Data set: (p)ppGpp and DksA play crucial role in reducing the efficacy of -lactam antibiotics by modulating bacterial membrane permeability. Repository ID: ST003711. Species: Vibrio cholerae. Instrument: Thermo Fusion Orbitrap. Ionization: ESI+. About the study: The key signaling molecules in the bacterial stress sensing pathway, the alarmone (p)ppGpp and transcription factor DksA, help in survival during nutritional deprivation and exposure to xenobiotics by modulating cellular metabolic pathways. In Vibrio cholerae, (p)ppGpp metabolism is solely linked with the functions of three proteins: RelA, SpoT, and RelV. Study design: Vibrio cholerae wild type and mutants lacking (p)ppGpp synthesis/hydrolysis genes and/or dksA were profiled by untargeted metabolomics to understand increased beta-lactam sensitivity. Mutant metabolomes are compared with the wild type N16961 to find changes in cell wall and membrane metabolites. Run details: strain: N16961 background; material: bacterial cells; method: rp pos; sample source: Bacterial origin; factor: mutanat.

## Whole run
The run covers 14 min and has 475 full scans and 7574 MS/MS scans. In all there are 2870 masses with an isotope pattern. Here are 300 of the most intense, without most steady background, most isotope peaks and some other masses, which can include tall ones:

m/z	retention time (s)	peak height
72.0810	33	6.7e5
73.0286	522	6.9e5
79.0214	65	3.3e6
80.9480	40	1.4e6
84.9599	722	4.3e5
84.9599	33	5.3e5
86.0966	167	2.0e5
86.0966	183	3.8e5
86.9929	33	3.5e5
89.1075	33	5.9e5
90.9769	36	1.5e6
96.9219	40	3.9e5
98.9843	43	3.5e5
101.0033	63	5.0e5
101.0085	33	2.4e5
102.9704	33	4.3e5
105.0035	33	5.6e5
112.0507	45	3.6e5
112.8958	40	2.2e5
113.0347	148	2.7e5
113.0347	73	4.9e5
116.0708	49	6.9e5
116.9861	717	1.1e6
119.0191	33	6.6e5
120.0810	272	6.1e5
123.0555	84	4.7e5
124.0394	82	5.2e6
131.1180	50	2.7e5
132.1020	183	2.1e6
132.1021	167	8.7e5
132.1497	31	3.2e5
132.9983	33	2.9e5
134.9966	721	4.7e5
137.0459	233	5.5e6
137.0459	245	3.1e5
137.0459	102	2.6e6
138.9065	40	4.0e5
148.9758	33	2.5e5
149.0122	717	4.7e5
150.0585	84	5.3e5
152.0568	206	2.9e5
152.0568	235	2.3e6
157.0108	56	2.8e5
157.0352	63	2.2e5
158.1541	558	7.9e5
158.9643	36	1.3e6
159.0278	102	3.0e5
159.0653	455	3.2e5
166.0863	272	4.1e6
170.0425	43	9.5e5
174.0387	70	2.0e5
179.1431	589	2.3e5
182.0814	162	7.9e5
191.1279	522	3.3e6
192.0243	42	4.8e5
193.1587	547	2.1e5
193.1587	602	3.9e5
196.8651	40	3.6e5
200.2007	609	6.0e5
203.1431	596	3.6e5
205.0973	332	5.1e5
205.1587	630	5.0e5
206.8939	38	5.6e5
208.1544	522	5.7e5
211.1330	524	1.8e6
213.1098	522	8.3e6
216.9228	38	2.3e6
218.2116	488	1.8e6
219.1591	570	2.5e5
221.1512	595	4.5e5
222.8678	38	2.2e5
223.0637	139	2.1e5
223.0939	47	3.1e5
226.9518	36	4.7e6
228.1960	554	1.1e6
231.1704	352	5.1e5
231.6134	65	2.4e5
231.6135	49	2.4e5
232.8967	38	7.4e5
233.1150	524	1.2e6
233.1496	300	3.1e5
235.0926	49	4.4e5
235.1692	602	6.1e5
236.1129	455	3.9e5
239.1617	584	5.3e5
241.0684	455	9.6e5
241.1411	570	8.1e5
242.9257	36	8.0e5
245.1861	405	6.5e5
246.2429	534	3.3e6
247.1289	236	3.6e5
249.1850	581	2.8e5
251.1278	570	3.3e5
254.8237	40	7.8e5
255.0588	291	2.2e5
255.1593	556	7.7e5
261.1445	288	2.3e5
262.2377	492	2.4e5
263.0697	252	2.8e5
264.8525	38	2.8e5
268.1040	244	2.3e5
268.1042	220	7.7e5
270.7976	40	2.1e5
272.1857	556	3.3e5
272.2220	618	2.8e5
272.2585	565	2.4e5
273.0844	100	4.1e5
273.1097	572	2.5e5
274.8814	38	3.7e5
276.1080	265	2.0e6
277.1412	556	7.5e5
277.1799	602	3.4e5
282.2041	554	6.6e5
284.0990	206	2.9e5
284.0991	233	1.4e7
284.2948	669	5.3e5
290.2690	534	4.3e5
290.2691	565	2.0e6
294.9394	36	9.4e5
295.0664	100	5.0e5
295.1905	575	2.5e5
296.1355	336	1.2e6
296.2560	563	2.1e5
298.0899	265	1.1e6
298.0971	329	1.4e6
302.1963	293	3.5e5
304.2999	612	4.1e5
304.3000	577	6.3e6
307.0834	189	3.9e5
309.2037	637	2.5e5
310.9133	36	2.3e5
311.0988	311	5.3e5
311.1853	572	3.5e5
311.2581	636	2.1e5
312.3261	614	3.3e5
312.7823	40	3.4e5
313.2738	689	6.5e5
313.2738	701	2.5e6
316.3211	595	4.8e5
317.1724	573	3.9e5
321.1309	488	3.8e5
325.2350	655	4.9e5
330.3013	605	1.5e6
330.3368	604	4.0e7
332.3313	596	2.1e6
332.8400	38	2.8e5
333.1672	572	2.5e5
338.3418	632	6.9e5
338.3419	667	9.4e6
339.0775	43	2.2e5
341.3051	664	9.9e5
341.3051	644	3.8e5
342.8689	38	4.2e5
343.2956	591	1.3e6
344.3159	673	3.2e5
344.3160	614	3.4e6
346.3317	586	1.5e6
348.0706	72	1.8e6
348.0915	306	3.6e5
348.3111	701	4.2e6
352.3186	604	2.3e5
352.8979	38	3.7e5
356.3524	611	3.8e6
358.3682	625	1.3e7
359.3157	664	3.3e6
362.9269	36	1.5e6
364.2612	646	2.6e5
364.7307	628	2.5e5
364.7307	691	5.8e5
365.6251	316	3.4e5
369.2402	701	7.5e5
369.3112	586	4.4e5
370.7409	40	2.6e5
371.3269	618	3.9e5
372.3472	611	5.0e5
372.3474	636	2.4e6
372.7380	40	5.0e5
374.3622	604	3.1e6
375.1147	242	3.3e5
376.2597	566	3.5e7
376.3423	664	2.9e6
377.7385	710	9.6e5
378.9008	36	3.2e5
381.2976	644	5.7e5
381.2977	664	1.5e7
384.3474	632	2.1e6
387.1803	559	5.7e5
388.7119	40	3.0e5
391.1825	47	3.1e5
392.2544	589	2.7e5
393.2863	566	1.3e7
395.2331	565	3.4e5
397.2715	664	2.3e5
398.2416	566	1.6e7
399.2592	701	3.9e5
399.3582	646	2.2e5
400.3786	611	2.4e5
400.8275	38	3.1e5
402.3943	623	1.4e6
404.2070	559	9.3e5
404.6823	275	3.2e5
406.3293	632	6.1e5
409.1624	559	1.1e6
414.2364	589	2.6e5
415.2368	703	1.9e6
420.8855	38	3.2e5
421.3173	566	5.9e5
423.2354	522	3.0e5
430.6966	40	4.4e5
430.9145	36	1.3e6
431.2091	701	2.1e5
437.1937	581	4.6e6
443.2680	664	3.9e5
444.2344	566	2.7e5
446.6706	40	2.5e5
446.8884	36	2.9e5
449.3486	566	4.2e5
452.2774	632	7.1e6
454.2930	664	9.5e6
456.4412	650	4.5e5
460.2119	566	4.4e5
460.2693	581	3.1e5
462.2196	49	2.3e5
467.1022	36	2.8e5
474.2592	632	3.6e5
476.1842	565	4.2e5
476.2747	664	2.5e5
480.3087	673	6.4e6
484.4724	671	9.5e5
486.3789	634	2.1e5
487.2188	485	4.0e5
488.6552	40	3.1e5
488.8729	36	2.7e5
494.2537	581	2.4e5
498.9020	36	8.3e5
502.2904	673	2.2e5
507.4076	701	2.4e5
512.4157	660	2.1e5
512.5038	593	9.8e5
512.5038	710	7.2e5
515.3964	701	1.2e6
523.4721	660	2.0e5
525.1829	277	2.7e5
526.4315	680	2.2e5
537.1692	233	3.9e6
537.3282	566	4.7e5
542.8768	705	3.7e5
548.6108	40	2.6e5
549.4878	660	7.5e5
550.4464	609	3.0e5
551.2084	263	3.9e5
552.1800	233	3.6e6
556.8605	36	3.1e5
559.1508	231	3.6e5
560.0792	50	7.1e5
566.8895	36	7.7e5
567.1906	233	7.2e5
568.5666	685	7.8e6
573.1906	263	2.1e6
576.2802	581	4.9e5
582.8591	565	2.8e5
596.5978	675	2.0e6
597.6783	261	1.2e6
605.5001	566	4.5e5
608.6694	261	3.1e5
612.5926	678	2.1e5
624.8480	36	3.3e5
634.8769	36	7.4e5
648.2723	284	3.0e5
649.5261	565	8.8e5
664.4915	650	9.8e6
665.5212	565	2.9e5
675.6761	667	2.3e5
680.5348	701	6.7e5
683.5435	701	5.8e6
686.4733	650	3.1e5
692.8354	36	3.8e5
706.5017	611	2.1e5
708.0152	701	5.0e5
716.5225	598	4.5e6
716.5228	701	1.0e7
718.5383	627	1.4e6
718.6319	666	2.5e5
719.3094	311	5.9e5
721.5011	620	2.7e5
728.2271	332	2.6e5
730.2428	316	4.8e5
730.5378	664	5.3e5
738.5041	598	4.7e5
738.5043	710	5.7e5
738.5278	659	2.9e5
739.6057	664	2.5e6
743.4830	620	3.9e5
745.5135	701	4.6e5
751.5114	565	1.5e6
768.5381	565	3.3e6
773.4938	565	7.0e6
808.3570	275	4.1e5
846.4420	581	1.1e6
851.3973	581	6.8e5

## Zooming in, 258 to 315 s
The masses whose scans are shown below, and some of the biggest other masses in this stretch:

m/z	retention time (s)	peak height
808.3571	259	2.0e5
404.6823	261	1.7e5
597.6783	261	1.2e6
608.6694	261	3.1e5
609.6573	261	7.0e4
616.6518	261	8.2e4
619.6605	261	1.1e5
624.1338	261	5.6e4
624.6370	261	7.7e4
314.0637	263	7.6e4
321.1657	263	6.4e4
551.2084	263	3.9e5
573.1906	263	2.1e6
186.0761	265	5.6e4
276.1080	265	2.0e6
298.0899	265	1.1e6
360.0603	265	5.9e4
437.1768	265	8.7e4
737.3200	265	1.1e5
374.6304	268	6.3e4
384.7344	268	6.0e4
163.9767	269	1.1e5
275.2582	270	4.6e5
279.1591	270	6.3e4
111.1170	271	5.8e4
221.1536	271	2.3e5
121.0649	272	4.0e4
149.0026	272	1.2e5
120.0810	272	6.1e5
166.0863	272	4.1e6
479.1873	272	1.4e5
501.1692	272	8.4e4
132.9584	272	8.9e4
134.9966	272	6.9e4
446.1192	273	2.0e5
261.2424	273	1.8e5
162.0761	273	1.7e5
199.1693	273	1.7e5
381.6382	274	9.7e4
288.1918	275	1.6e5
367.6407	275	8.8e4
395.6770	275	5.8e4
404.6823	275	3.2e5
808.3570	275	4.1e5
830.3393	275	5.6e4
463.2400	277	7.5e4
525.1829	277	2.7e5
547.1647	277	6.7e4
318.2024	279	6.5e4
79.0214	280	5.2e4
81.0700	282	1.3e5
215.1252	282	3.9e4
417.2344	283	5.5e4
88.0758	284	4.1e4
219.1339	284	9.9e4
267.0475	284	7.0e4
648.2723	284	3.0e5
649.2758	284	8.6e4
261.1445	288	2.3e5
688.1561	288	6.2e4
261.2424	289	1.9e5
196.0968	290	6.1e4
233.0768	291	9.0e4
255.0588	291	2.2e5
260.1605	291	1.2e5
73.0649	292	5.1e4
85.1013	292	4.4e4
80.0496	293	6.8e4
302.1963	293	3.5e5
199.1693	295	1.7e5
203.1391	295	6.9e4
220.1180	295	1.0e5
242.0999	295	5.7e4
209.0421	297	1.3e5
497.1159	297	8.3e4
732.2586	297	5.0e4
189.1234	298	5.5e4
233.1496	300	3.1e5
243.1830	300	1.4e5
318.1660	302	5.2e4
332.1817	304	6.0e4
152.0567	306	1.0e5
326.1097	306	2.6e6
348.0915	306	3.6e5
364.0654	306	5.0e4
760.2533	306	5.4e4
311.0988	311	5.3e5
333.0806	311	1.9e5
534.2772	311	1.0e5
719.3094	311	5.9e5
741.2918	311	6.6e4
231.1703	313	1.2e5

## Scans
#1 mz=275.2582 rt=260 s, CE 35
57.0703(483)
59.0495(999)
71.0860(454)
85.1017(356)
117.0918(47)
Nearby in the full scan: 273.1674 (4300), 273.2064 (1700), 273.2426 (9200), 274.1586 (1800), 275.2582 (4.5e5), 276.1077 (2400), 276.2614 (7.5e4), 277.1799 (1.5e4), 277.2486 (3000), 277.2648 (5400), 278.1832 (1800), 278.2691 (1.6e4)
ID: Fragments: 85.1017 C6H13+, 71.0860 C5H11+, 59.0495 C3H7O+, 57.0703 C4H9+. C16H35O3+; most likely C16H34O3 as [M+H]+. No structure assigned.
Ranked candidates for C16H34O3 [M+H]+: 1-(1-decoxypropan-2-yloxy)propan-2-ol, CCCCCCCCCCOCC(C)OCC(C)O, p=0.11 | CC(C)CCCC(C)CCOCC(C)OCC(C)O (in silico), p=0.08 | none of these, p=0.81

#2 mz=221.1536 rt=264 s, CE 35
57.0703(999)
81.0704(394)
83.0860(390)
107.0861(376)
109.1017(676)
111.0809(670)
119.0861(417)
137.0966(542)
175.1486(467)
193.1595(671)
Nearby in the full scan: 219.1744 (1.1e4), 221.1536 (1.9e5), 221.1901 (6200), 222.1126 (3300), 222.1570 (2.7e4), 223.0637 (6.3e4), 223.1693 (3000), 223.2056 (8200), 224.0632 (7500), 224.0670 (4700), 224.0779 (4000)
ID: Fragments: 193.1595 C13H21O+, 109.1017 C8H13+, 57.0703 C4H9+. Composition C14H21O2+; not identified further.

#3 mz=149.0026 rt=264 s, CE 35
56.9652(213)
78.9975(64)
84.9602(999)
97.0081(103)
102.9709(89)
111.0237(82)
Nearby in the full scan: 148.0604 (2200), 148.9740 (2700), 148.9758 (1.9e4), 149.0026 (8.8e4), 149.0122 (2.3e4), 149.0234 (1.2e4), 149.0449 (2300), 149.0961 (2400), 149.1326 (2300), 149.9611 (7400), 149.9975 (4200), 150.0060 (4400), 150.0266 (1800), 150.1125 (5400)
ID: Probably not a sample metabolite as such: calcium adduct ion, CaC5H5N2O+.

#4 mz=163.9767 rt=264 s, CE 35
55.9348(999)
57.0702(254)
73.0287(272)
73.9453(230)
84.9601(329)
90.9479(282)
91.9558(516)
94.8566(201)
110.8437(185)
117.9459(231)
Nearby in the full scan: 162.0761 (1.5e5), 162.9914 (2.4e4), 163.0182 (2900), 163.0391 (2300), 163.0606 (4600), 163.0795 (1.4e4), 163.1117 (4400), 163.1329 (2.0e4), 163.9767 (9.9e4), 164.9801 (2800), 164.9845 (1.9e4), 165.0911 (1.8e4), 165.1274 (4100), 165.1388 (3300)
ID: Likely inorganic or metal-containing ion.

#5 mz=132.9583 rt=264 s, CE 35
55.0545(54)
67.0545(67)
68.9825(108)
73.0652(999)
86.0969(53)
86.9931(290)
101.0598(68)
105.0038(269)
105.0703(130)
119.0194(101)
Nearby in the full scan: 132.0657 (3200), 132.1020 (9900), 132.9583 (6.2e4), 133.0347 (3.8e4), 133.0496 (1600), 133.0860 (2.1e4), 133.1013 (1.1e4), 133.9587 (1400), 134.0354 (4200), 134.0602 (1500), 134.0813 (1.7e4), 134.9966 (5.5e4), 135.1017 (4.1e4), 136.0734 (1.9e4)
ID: No confident formula. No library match. The spectrum may be mixed.

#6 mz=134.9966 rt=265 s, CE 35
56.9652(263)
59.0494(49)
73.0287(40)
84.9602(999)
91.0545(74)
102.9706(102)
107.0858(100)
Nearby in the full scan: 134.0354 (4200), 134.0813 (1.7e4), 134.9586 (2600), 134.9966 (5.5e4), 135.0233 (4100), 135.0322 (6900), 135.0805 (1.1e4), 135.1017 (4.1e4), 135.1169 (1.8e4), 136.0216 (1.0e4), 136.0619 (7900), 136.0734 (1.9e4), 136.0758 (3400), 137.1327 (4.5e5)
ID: Likely inorganic or metal-containing ion. The spectrum may be mixed.

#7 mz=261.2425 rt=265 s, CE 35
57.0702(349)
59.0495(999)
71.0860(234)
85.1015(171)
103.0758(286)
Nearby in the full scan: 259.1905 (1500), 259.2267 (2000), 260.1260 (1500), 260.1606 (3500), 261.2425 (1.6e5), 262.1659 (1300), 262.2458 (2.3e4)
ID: Fragment formulas: 103.0758 C5H11O2+, 85.1015 C6H13+, 71.0860 C5H11+, 59.0495 C3H7O+, 57.0702 C4H9+. C15H33O3+; most likely C15H32O3 as [M+H]+. No structure assigned.
Ranked candidates for C15H32O3 [M+H]+: 1-[2-(2-methoxyethoxy)ethoxy]decane, CCCCCCCCCCOCCOCCOC, p=0.45 | none of these, p=0.55

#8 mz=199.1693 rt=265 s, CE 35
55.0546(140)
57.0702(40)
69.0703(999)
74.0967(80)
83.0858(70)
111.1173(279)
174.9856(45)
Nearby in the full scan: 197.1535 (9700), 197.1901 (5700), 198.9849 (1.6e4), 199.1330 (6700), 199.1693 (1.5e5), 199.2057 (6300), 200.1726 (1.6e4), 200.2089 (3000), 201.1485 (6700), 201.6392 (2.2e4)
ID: Fragments: 111.1173 C8H15+, 83.0858 C6H11+, 69.0703 C5H9+, 55.0546 C4H7+. C12H23O2+; most likely C12H22O2 as [M+H]+. No structure assigned.

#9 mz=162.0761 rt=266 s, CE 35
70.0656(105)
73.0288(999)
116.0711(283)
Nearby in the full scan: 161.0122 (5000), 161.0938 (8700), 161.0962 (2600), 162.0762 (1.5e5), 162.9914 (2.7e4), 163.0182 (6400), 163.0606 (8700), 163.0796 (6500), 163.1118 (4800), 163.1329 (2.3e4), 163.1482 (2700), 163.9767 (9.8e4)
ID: Fragment formulas: 116.0711 C5H10NO2+, 73.0288 C3H5O2+. Composition C6H12NO4+; not identified further.

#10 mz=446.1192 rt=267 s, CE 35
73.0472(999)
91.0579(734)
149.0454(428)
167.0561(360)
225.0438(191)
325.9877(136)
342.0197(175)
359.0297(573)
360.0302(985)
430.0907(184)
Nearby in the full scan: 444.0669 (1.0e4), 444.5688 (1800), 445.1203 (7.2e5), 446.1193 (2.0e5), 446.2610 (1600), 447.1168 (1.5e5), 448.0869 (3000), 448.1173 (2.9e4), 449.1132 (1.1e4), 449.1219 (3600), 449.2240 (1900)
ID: Likely siloxane background ion.

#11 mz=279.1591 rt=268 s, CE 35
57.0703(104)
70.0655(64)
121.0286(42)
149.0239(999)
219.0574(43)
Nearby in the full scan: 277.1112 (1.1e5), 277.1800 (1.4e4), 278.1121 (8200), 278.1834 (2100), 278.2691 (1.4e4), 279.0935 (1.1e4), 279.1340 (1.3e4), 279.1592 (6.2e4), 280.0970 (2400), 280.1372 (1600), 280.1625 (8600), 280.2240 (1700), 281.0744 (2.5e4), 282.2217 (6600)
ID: Assigned product ions: 149.0239 C8H5O3+, 121.0286 C7H5O2+, 57.0703 C4H9+. Likely Dibutyl phthalate, CCCCOC(=O)c1ccccc1C(=O)OCCCC or a close isomer (C16H22O4, [M+H]+).

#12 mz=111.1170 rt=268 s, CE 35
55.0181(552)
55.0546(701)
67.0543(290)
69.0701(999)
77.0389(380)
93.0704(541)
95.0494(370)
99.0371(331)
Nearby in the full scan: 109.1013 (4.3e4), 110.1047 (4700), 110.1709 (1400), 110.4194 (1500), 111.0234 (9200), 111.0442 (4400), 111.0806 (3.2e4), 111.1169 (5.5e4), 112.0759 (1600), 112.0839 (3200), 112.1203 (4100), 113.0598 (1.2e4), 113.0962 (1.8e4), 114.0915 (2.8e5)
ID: Mass differences fit C3H6 to 69.0701, C4H8 to 55.0546. Assigned product ions: 69.0701 C5H9+, 55.0546 C4H7+. Composition C8H15+; not identified further.

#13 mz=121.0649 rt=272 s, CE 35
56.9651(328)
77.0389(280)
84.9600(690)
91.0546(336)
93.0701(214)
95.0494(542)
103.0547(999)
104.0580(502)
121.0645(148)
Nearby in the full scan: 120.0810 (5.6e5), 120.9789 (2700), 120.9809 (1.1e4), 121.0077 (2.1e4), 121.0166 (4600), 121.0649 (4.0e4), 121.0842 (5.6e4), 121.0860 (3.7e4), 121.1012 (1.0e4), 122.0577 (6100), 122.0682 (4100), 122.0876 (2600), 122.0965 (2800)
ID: Composition C8H9O+; not identified further. Possibly formed in the source.

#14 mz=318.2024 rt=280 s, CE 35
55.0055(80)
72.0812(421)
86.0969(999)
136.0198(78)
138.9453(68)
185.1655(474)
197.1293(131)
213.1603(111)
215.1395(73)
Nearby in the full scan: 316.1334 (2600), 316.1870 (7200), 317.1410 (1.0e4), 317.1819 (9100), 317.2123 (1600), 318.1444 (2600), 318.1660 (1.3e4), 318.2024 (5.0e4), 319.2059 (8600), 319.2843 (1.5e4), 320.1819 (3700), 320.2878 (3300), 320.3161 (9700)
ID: Fragment formulas: 197.1293 C10H17N2O2+, 185.1655 C10H21N2O+, 86.0969 C5H12N+, 72.0812 C4H10N+. C14H28N3O5+; most likely C14H27N3O5 as [M+H]+. No structure assigned.
Ranked candidates for C14H27N3O5 [M+H]+: Val-Ile-Ser, CCC(C)C(NC(=O)C(N)C(C)C)C(=O)NC(CO)C(=O)O, p=0.13 | Val-Leu-Ser, CC(C)CC(NC(=O)C(N)C(C)C)C(=O)NC(CO)C(=O)O, p=0.06 | Ile-Val-Ser, CCC(C)C(N)C(=O)NC(C(=O)NC(CO)C(=O)O)C(C)C, p=0.06 | Leu-Val-Ser, CC(C)CC(N)C(=O)NC(C(=O)NC(CO)C(=O)O)C(C)C, p=0.03 | none of these, p=0.72

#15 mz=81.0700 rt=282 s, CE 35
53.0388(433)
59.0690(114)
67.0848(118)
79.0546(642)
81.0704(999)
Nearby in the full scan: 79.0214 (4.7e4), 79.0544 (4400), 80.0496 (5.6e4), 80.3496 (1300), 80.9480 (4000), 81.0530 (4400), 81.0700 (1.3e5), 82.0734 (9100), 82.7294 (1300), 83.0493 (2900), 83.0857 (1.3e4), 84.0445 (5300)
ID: Mass differences fit C2H4 to 53.0388. Tentative composition C6H9+. Possibly formed in the source.

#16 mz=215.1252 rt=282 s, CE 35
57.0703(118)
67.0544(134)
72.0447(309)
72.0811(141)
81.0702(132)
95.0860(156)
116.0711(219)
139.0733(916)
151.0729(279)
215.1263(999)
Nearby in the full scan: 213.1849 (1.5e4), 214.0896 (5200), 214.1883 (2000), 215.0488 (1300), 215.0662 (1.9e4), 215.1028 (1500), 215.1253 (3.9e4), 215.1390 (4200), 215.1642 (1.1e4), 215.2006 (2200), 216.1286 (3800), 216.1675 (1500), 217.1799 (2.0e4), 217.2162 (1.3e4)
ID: C7H15N6O2+; most likely C7H14N6O2 as [M+H]+. No structure assigned. The call may need more than this one scan. The spectrum may be mixed.

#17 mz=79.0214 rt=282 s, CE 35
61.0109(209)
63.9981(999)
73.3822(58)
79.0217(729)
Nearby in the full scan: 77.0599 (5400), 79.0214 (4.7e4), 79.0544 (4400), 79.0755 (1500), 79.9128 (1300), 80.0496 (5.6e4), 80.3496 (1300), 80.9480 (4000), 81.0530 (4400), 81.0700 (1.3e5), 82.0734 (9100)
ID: Mass differences fit H2O to 61.0109. C2H6OS, seen as [M+H]+; assigned to Dimethyl sulfoxide, C[S+](C)[O-].
Ranked candidates for C2H6OS [M+H]+: Dimethyl sulfoxide, C[S+](C)[O-], p=0.90 | none of these, p=0.10

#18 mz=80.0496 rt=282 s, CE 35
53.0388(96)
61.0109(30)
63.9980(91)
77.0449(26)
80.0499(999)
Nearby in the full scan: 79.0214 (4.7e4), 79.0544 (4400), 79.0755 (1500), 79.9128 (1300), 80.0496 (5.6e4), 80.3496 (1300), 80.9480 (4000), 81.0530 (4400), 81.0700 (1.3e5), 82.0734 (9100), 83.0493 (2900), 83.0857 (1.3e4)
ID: Mass differences fit HCN to 53.0388. Tentative composition C5H6N+.

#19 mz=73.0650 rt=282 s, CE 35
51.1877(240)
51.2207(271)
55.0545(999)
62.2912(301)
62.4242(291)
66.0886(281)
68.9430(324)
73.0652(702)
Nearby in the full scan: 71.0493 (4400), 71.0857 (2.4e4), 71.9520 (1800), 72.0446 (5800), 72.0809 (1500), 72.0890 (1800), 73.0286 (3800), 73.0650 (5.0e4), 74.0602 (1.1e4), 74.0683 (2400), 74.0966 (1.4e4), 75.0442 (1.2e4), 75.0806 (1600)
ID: Mass differences fit H2O to 55.0545. Composition C4H9O+; not identified further. Some main peaks are unassigned, so the spectrum may be mixed.

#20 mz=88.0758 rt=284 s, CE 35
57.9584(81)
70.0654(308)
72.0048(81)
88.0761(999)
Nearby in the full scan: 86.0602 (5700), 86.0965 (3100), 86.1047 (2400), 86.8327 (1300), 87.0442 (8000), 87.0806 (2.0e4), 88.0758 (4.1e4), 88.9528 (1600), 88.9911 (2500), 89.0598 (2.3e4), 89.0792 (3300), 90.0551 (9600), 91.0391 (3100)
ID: Mass differences fit H2O to 70.0654. C4H10NO+; most likely C4H9NO as [M+H]+. No structure assigned.
Ranked candidates for C4H9NO [M+H]+: 2-(1-Aziridinyl)ethanol, OCCN1CC1, p=0.31 | 2-aminobut-3-en-2-ol, C=CC(C)(N)O, p=0.04 | (1-methylaziridin-2-yl)methanol, CN1CC1CO, p=0.04 | none of these, p=0.61

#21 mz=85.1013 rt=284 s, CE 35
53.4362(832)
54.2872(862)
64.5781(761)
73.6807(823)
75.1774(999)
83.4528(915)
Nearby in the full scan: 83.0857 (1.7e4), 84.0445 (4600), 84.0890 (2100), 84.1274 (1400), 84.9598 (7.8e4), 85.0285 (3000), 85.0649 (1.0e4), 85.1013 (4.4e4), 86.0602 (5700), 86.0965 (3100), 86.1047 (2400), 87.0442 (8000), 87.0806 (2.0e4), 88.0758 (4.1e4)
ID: Composition C6H13+; not identified further. This scan alone may not settle the call. Some main peaks are unassigned, so the spectrum may be mixed. The spectrum may be mixed.

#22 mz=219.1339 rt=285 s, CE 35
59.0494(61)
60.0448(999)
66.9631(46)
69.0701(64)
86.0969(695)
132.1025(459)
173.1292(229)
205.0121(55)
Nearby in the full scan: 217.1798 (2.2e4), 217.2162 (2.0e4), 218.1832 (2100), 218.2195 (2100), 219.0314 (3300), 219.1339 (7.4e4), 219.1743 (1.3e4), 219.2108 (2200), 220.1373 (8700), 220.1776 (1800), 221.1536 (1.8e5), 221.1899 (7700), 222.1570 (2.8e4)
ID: Mass differences fit CH2O2 to 173.1292. Fragment formulas: 173.1292 C8H17N2O2+, 132.1025 C6H14NO2+, 86.0969 C5H12N+, 60.0448 C2H6NO+. [M+H]+ of C9H18N2O4; a weak lead is Serylleucine, CC(C)CC(NC(=O)C(N)CO)C(=O)O or something close to it.

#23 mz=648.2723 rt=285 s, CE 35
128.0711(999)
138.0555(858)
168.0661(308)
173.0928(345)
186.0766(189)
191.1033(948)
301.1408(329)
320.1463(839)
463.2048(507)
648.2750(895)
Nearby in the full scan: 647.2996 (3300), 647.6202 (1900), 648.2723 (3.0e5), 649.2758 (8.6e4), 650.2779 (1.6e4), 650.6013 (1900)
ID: Assigned ions: 191.1033 C7H15N2O4+, 128.0711 C6H10NO2+. C26H42N5O14+; most likely C26H41N5O14 as [M+H]+. No structure assigned.
Ranked candidates: CC(=O)NC1C2OCC(O2)C(O)C1OC(C)C(=O)NC(C)C(=O)NC(CCC(=O)NC(CCCC(N)C(=O)O)C(=O)O)C(=O)O as [M+H]+, p=0.21 | CC(=O)NC1C(O)OC(CO)C(O)C1OC(C)C(=O)NC(C)C(=O)NC(CCC(=O)NC(CCCC(N)C(=O)O)C(=O)O)C(=O)O as [M+H-H2O]+, p=0.13 | none of these, p=0.66

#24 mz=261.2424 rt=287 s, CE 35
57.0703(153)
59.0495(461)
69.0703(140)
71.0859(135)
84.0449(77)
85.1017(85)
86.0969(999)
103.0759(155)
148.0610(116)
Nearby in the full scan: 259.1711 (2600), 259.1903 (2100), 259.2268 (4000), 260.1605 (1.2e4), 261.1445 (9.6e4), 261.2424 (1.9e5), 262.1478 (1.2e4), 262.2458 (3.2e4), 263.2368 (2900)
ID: Small ions: 103.0759 C5H11O2+, 85.1017 C6H13+, 71.0859 C5H11+, 59.0495 C3H7O+, 57.0703 C4H9+. No confident formula. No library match.

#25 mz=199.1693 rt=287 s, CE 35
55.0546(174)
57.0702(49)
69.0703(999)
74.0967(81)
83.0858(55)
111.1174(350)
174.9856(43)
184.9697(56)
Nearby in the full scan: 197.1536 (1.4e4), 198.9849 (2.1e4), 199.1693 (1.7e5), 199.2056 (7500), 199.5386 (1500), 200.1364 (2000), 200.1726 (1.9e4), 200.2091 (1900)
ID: Fragments: 111.1174 C8H15+, 69.0703 C5H9+, 55.0546 C4H7+. C12H23O2+; most likely C12H22O2 as [M+H]+. No structure assigned.

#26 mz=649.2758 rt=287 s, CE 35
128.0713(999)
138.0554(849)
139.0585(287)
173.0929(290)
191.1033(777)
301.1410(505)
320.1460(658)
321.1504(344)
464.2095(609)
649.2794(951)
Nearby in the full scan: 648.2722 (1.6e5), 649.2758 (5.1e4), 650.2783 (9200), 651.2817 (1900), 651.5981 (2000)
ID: C26H42N5O14+; most likely C26H41N5O14 as [M+H]+. No structure assigned. The selected precursor is its M+1 isotope peak.

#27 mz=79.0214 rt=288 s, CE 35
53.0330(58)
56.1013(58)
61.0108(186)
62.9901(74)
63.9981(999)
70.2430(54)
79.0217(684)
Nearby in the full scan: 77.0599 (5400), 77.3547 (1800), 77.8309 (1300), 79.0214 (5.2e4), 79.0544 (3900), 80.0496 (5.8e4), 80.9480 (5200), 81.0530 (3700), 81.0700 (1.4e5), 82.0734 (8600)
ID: Mass differences fit H2O to 61.0108. Peaks explained: 62.9901 CH3OS+, 61.0108 C2H5S+. C2H6OS, seen as [M+H]+; assigned to Dimethyl sulfoxide, C[S+](C)[O-].
Ranked candidates for C2H6OS [M+H]+: Dimethyl sulfoxide, C[S+](C)[O-], p=0.91 | none of these, p=0.09

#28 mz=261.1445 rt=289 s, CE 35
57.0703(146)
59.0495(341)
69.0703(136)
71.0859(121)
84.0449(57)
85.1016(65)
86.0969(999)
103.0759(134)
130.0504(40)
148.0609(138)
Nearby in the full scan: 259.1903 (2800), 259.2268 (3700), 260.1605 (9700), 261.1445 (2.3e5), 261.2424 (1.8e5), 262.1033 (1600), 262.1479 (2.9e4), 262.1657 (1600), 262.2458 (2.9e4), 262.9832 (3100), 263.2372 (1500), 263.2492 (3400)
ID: Assigned product ions: 86.0969 C5H12N+, 59.0495 C3H7O+, 57.0703 C4H9+. C11H21N2O5+; most likely C11H20N2O5 as [M+H]+. No structure assigned.
Ranked candidates for C11H20N2O5 [M+H]+: Isoleucylglutamate, CCC(C)C(N)C(=O)NC(CCC(=O)O)C(=O)O, p=0.15 | Leu-Glu, CC(C)CC(N)C(=O)NC(CCC(=O)O)C(=O)O, p=0.14 | none of these, p=0.71

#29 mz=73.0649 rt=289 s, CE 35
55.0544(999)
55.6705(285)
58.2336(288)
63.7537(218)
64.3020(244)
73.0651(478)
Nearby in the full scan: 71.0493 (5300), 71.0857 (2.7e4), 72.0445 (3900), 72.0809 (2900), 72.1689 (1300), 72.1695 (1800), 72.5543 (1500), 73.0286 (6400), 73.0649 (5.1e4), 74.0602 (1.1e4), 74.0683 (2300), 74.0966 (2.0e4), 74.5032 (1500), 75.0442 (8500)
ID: Mass differences fit H2O to 55.0544. Composition C4H9O+; not identified further. This scan alone may not settle the call.

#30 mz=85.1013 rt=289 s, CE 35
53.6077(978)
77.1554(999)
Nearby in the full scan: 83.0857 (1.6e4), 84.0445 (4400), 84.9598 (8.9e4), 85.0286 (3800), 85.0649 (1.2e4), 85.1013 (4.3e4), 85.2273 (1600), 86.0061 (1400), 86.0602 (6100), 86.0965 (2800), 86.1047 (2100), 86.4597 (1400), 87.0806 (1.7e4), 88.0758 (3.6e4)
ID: Composition C6H13+; not identified further. This scan alone may not settle the call. Some main peaks are unassigned, so the spectrum may be mixed. The spectrum may be mixed.

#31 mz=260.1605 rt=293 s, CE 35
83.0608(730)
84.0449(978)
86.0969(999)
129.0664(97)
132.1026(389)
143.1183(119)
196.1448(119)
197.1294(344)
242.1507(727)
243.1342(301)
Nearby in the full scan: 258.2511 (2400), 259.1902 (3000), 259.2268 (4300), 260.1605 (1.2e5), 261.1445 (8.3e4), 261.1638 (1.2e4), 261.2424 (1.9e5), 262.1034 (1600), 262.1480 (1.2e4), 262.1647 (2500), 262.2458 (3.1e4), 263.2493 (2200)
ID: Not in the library, but it fragments like gamma-Glutamylleucine (CC(C)CC(NC(=O)CCC(N)C(=O)O)C(=O)O) offset by -0.9840 = +HN -O. (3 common, 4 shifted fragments) That gives C11H21N3O4 ([M+H]+). The formula is firmer than the structure.

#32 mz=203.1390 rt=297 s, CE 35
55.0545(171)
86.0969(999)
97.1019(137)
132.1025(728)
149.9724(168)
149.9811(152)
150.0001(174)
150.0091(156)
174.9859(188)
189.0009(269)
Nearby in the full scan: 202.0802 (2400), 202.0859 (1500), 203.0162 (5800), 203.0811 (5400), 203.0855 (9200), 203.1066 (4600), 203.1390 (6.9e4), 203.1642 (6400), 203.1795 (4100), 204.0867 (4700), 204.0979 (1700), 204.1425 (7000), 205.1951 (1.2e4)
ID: Assigned product ions: 132.1025 C6H14NO2+, 86.0969 C5H12N+, 55.0545 C4H7+. Tentative composition C9H19N2O3+.
Ranked candidates for C9H18N2O3 [M+H]+: Ala-Ile, CCC(C)C(NC(=O)C(C)N)C(=O)O, p=0.13 | Ala-Leu, CC(C)CC(NC(=O)C(C)N)C(=O)O, p=0.07 | none of these, p=0.80

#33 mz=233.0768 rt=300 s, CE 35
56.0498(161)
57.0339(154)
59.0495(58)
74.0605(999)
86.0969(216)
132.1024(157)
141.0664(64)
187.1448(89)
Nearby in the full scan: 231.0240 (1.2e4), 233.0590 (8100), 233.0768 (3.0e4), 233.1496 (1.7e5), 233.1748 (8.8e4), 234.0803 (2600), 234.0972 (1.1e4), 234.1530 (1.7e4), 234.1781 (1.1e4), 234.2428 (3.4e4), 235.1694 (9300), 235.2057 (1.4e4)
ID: Composition C8H13N2O6+; not identified further.
Ranked candidates for C8H12N2O6 [M+H]+: CC(NC(=O)C(=O)NC(C)C(=O)O)C(=O)O, p=0.17 | none of these, p=0.83

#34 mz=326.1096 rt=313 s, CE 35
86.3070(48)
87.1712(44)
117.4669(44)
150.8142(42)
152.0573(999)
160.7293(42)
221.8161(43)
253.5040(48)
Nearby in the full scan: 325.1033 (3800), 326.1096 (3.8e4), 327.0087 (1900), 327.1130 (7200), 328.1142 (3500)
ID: Tentative composition C12H16N5O6+.
Ranked candidates for C12H15N5O6 [M+H]+: CC(=O)Nc1nc2c(ncn2C2OC(CO)C(O)C2O)c(=O)[nH]1, p=0.12 | CC(=O)OCC1OC(n2cnc3c(=O)[nH]c(N)nc32)C(O)C1O, p=0.04 | none of these, p=0.84

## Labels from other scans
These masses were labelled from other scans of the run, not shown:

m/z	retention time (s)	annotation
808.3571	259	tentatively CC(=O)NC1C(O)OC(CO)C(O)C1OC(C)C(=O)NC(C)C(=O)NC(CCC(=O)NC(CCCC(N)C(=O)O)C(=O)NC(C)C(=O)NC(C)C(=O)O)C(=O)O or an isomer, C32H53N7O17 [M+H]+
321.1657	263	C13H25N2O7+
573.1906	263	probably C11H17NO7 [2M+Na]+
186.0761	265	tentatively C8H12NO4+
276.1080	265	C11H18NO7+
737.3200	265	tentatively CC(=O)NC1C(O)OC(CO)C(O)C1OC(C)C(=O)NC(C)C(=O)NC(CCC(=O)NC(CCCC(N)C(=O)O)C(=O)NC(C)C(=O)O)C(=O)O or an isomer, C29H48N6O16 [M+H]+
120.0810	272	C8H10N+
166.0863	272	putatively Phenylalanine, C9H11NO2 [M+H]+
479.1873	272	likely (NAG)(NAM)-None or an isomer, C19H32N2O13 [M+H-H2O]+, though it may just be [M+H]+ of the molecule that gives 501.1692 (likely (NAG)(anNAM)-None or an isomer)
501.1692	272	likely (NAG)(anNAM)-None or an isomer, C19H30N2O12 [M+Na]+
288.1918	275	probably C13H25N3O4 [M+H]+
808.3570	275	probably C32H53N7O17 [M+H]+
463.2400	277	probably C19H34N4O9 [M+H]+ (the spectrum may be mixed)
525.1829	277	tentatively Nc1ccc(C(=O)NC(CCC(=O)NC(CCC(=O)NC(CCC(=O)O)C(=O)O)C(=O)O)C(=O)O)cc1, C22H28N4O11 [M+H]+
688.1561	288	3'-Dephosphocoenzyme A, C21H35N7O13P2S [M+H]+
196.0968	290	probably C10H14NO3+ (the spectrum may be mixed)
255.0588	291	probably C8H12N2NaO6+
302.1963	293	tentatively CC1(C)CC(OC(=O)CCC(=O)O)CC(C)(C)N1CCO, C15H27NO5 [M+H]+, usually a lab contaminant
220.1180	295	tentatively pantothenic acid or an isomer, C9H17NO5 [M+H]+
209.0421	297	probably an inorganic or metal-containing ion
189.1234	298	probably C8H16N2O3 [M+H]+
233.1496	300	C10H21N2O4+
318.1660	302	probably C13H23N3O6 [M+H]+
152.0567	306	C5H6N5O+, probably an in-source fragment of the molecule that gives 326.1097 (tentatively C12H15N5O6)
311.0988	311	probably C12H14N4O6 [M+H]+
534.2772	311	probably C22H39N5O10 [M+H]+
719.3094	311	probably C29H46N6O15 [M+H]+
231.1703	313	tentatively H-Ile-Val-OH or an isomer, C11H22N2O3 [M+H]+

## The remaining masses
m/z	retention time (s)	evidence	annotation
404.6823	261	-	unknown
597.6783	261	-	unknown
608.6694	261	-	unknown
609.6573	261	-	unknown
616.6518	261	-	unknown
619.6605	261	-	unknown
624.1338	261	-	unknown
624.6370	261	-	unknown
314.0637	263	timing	probably [M+K]+ of the molecule that gives 573.1906 (C11H17NO7)
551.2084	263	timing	probably [2M+H]+ of the molecule that gives 573.1906 (C11H17NO7)
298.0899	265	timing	probably [M+Na]+ of the molecule that gives 276.1080 (C11H17NO7)
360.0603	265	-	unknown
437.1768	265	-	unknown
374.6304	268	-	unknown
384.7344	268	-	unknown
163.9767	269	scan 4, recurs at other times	probably an inorganic or metal-containing ion (perhaps background, or a peak's tail)
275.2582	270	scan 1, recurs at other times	probably C16H34O3 [M+H]+ (perhaps background, or a peak's tail)
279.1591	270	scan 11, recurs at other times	likely Dibutyl phthalate or an isomer, C16H22O4 [M+H]+, usually a lab contaminant (perhaps background, or a peak's tail)
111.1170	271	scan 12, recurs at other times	probably C8H15+ (perhaps background, or a peak's tail)
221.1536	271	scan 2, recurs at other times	C14H21O2+ (perhaps background, or a peak's tail)
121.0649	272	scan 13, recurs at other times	C8H9O+ (perhaps background, or a peak's tail)
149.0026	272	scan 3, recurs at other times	probably a calcium adduct ion (perhaps background, or a peak's tail)
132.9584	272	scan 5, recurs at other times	unknown (perhaps background, or a peak's tail)
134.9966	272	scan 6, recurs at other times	probably an inorganic or metal-containing ion (perhaps background, or a peak's tail)
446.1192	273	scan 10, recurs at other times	probably a siloxane background ion (perhaps background, or a peak's tail)
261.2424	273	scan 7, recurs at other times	probably C15H32O3 [M+H]+ (perhaps background, or a peak's tail)
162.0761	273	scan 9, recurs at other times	C6H12NO4+ (perhaps background, or a peak's tail)
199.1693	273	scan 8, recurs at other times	probably C12H22O2 [M+H]+ (perhaps background, or a peak's tail)
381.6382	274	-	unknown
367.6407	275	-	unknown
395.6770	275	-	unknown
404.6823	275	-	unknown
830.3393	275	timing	probably [M+Na]+ of the molecule that gives 808.3570 (C32H53N7O17)
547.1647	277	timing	probably [M+Na]+ of the molecule that gives 525.1829 (C22H28N4O11)
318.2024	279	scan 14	probably C14H27N3O5 [M+H]+
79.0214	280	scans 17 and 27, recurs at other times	Dimethyl sulfoxide, C2H6OS [M+H]+, usually a lab contaminant (perhaps background, or a peak's tail)
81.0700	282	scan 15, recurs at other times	tentatively C6H9+ (perhaps background, or a peak's tail)
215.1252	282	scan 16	probably C7H14N6O2 [M+H]+ (the spectrum may be mixed)
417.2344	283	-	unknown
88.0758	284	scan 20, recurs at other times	probably C4H9NO [M+H]+ (perhaps background, or a peak's tail)
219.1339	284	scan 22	tentatively Serylleucine or an isomer, C9H18N2O4 [M+H]+
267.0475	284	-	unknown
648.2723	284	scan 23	probably C26H41N5O14 [M+H]+
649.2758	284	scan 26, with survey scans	probably an isotope peak of 648.2723
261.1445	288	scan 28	probably C11H20N2O5 [M+H]+
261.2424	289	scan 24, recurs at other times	unknown (perhaps background, or a peak's tail)
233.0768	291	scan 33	C8H13N2O6+
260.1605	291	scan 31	probably C11H21N3O4 [M+H]+
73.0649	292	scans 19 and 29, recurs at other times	probably C4H9O+ (the spectrum may be mixed) (perhaps background, or a peak's tail)
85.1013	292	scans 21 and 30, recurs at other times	probably C6H13+ (the spectrum may be mixed) (perhaps background, or a peak's tail)
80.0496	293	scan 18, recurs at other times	tentatively C5H6N+ (perhaps background, or a peak's tail)
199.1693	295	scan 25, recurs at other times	probably C12H22O2 [M+H]+ (perhaps background, or a peak's tail)
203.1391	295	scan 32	tentatively C9H19N2O3+
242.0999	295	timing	probably [M+Na]+ of the molecule that gives 220.1180 (tentatively pantothenic acid or an isomer)
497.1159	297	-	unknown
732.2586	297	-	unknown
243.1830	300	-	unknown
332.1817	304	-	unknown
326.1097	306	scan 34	tentatively C12H16N5O6+, which with 348.0915, 364.0654 and 152.0567 fits [M+H]+ of C12H15N5O6
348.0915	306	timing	probably [M+Na]+ of the molecule that gives 326.1097 (tentatively C12H15N5O6)
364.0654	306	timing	probably [M+K]+ of the molecule that gives 326.1097 (tentatively C12H15N5O6)
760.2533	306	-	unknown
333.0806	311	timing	probably [M+Na]+ of the molecule that gives 311.0988 (C12H14N4O6)
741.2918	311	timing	probably [M+Na]+ of the molecule that gives 719.3094 (C29H46N6O15)

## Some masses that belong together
- At 263 s, 3 masses probably come from one molecule, C11H17NO7: 573.1906 [2M+Na]+, 314.0637 [M+K]+ and 551.2084 [2M+H]+.
- At 265 s, 2 masses probably come from one molecule, C11H17NO7: 276.1080 [M+H]+ and 298.0899 [M+Na]+.
- At 275 s, 2 masses probably come from one molecule, C32H53N7O17: 808.3570 [M+H]+ and 830.3393 [M+Na]+.
- At 277 s, 2 masses probably come from one molecule, tentatively Nc1ccc(C(=O)NC(CCC(=O)NC(CCC(=O)NC(CCC(=O)O)C(=O)O)C(=O)O)C(=O)O)cc1 (C22H28N4O11): 525.1829 [M+H]+ and 547.1647 [M+Na]+.
- At 295 s, 2 masses probably come from one molecule, tentatively pantothenic acid or an isomer (C9H17NO5): 220.1180 [M+H]+ and 242.0999 [M+Na]+.
- At 306 s, 4 masses probably come from one molecule, C12H15N5O6: 326.1097 [M+H]+, 348.0915 [M+Na]+, 364.0654 [M+K]+ and 152.0567 fragment.
- At 311 s, 2 masses probably come from one molecule, C29H46N6O15: 719.3094 [M+H]+ and 741.2918 [M+Na]+.
- At 311 s, 2 masses probably come from one molecule, C12H14N4O6: 311.0988 [M+H]+ and 333.0806 [M+Na]+.